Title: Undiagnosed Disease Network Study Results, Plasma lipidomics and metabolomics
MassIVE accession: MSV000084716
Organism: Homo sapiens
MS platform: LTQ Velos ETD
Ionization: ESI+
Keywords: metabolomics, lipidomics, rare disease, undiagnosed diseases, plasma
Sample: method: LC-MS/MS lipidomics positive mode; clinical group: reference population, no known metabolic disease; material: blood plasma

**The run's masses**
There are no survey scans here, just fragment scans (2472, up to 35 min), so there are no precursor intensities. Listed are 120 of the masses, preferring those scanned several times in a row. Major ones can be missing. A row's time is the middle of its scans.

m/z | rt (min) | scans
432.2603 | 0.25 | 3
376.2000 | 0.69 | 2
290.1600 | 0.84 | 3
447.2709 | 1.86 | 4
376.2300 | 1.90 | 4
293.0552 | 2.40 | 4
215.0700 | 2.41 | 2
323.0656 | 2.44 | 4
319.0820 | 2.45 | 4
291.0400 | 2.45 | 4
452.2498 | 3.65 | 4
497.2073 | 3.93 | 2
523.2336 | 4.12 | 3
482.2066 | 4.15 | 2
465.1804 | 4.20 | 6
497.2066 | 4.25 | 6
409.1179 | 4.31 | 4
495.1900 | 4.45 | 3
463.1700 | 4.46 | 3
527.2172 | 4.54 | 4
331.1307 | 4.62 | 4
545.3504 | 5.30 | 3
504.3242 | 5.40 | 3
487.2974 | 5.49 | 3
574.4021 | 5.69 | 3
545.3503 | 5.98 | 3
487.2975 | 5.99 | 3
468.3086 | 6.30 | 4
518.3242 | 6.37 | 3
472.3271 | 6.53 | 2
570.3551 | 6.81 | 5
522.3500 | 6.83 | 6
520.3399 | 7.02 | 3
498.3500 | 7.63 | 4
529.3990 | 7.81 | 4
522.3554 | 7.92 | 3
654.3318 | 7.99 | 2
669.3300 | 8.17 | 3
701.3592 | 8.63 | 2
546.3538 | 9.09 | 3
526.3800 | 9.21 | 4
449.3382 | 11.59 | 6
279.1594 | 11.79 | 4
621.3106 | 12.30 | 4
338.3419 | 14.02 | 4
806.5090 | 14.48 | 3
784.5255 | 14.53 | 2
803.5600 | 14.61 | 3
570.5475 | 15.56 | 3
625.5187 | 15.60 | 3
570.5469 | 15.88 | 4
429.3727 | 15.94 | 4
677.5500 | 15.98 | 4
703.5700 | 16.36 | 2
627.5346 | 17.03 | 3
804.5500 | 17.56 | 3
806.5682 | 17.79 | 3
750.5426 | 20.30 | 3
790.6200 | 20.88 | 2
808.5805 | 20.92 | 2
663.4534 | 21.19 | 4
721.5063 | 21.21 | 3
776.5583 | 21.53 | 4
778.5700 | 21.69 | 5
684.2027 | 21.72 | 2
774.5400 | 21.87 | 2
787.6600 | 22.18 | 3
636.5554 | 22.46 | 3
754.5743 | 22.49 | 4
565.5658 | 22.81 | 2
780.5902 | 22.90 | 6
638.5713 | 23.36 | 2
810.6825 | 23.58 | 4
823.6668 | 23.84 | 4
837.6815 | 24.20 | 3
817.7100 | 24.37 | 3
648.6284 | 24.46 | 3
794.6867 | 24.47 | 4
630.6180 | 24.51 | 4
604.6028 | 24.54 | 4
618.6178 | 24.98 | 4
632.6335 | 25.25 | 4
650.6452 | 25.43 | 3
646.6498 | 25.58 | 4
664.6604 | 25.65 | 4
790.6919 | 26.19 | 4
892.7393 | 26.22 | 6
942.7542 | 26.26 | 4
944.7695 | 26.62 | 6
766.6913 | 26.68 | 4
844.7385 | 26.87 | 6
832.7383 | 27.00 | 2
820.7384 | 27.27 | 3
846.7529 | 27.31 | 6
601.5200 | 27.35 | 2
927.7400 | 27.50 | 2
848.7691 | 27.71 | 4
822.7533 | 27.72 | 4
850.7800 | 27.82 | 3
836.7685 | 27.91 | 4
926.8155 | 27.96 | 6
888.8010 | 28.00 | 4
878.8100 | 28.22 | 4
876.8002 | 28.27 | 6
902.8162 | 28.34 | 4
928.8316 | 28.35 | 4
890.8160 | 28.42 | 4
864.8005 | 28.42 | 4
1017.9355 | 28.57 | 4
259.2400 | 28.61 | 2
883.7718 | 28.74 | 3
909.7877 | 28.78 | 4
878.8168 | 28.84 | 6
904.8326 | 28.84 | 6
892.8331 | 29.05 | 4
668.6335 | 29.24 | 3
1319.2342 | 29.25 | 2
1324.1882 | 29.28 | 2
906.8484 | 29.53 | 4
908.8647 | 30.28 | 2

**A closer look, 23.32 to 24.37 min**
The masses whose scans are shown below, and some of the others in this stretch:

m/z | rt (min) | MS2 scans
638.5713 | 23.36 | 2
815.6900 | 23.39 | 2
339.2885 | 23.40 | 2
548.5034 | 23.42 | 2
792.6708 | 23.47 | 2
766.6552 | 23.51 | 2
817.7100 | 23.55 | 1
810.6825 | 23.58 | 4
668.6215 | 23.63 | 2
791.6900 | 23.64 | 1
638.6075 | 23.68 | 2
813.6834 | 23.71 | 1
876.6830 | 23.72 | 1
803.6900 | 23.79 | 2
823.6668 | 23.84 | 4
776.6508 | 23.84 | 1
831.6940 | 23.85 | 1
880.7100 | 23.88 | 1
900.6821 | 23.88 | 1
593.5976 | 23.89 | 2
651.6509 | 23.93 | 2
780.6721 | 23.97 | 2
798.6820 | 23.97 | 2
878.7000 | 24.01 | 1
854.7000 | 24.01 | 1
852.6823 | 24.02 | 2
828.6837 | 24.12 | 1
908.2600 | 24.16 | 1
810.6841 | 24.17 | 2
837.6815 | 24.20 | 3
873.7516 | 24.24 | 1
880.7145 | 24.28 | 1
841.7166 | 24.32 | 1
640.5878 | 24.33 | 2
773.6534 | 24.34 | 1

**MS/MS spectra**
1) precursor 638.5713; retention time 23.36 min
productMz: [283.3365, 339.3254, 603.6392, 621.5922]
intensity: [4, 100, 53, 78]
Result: Tentative composition C39H76NO5+. Some main peaks are unassigned, so the spectrum may be mixed.

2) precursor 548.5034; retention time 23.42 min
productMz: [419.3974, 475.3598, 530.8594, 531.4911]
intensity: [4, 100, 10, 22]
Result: Composition C35H66NO3+; not identified further. This scan alone may not settle the call. Some main peaks are unassigned, so the spectrum may be mixed.

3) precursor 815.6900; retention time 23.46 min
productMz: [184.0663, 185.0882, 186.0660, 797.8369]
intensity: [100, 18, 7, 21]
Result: Tentative composition C47H94N2O6P+. The selected precursor is its M+2 isotope peak.

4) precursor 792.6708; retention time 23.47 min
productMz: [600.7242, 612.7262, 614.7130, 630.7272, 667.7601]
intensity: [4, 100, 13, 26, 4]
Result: Composition C48H90NO7+; not identified further. This scan alone may not settle the call. Some main peaks are unassigned, so the spectrum may be mixed.

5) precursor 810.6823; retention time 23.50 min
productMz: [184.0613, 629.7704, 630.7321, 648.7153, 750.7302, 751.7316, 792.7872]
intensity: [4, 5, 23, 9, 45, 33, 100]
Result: Composition C48H92NO8+; not identified further. This scan alone may not settle the call. Some main peaks are unassigned, so the spectrum may be mixed.

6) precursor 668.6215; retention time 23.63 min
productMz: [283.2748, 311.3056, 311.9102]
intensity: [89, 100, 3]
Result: Tentative composition C41H82NO5+. This scan alone may not settle the call. Some main peaks are unassigned, so the spectrum may be mixed.

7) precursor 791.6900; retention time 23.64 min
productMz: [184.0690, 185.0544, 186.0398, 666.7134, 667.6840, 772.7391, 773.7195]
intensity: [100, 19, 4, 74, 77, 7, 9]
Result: Tentative composition C45H94N2O6P+. The selected precursor is its M+2 isotope peak.

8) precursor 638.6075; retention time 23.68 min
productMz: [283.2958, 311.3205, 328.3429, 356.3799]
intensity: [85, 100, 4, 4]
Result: Tentative composition C40H80NO4+. This scan alone may not settle the call.

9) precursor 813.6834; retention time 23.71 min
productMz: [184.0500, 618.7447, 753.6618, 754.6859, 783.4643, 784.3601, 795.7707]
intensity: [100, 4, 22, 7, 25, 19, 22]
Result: Probably SM 42:2;O2, C47H93N2O6P, as [M+H]+. This scan alone may not settle the call.
Annotated peaks:
- 753.6618: C45H90N2O4P+ (loss of C2H4O2)
- 754.6859: C46H93NO4P+ (loss of CHNO2)

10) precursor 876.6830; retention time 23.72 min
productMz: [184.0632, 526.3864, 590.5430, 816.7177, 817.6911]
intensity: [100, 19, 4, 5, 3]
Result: Tentative composition C52H95NO7P+. This scan alone may not settle the call.

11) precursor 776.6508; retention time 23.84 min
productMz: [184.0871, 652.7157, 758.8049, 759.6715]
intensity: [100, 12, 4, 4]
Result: Tentative composition C44H91NO7P+. This scan alone may not settle the call.

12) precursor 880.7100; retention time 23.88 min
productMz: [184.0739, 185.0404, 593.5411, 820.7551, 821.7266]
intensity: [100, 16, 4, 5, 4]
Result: Level 3: PC O-44:4 | C52H98NO7P | [M+H]+. Sum composition; the individual chains are not resolved.
Annotated peaks:
- 184.0739: C5H15NO4P+

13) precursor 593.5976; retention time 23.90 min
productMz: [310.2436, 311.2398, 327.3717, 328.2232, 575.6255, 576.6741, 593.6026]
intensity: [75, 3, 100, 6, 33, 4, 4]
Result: Tentative composition C38H77N2O2+. This scan alone may not settle the call. Some main peaks are unassigned, so the spectrum may be mixed.

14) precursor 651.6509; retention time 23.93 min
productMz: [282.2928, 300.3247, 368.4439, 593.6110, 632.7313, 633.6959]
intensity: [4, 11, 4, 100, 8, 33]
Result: Likely inorganic or metal-containing ion. This scan alone may not settle the call.

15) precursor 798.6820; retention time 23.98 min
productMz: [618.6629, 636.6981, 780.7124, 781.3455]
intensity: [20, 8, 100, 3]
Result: Composition C47H92NO8+; not identified further. This scan alone may not settle the call. Some main peaks are unassigned, so the spectrum may be mixed.

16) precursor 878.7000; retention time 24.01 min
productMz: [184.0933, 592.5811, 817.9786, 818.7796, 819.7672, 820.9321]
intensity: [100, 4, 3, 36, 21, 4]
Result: Tentative composition C52H97NO7P+. This scan alone may not settle the call.

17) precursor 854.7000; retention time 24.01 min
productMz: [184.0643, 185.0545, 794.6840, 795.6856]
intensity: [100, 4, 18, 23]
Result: C50H97NO7P+; most likely C50H96NO7P as [M+H]+. No structure assigned. This scan alone may not settle the call.

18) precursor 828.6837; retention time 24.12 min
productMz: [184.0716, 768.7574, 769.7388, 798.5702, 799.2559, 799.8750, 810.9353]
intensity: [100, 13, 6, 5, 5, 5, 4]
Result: Composition C48H95NO7P+; not identified further.

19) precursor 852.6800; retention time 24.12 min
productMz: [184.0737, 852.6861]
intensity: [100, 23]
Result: Probably PC O-42:4, C50H94NO7P, as [M+H]+.
Annotated peaks:
- 184.0737: C5H15NO4P+
- 852.6861: C50H95NO7P+ precursor

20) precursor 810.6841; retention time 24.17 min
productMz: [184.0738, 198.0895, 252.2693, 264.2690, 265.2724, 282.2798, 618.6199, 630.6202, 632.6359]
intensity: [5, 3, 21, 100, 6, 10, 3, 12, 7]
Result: hexosylceramide; HexCer 18:1;O2/24:1; C48H91NO8; [M+H]+.
Annotated peaks:
- 252.2693: C17H34N+
- 264.2690: C18H34N+
- 282.2798: C18H36NO+
- 630.6202: C42H80NO2+
- 632.6359: C42H82NO2+

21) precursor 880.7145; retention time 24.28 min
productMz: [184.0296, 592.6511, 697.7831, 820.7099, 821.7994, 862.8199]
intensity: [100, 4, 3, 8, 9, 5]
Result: Tentative composition C52H99NO7P+. This scan alone may not settle the call.

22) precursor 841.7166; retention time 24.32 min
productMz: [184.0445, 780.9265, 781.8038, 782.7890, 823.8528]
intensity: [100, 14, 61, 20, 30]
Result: Tentative composition C49H98N2O6P+. This scan alone may not settle the call.

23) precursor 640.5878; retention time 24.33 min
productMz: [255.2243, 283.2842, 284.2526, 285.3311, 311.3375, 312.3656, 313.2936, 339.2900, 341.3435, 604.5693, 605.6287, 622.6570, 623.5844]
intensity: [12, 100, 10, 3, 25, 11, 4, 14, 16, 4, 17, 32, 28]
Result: Tentative composition C39H78NO5+.

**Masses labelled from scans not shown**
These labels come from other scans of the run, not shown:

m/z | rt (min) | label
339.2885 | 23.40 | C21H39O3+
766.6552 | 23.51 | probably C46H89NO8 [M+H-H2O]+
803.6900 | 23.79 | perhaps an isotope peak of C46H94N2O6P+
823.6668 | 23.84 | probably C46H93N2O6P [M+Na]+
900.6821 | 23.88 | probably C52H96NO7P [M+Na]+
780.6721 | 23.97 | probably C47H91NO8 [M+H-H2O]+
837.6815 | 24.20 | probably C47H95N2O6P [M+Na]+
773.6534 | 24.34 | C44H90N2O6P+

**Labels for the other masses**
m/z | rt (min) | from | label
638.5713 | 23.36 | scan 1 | tentatively C39H76NO5+ (the spectrum may be mixed)
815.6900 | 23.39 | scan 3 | perhaps an isotope peak of C47H94N2O6P+
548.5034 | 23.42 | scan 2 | probably C35H66NO3+ (the spectrum may be mixed)
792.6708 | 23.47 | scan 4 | probably C48H90NO7+ (the spectrum may be mixed)
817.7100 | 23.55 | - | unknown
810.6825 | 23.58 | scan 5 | probably C48H92NO8+ (the spectrum may be mixed)
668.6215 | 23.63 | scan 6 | tentatively C41H82NO5+ (the spectrum may be mixed)
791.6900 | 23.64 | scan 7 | perhaps an isotope peak of C45H94N2O6P+
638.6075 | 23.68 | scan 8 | tentatively C40H80NO4+
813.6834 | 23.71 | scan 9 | likely SM 42:2;O2, C47H93N2O6P [M+H]+
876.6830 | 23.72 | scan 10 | tentatively C52H95NO7P+
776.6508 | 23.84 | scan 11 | tentatively C44H91NO7P+
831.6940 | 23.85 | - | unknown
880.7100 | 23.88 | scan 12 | PC O-44:4, C52H98NO7P [M+H]+
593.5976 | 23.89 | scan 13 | tentatively C38H77N2O2+ (the spectrum may be mixed)
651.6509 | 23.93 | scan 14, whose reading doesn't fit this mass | unknown
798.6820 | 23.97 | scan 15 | probably C47H92NO8+ (the spectrum may be mixed)
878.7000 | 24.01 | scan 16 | tentatively C52H97NO7P+
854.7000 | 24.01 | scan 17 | probably C50H96NO7P [M+H]+
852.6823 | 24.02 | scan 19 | likely PC O-42:4, C50H94NO7P [M+H]+
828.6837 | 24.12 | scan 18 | probably C48H95NO7P+
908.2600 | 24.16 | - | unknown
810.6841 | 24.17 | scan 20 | HexCer 18:1;O2/24:1, C48H91NO8 [M+H]+
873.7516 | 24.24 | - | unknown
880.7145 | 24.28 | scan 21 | tentatively C52H99NO7P+
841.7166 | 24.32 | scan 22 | tentatively C49H98N2O6P+
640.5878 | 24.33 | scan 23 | tentatively C39H78NO5+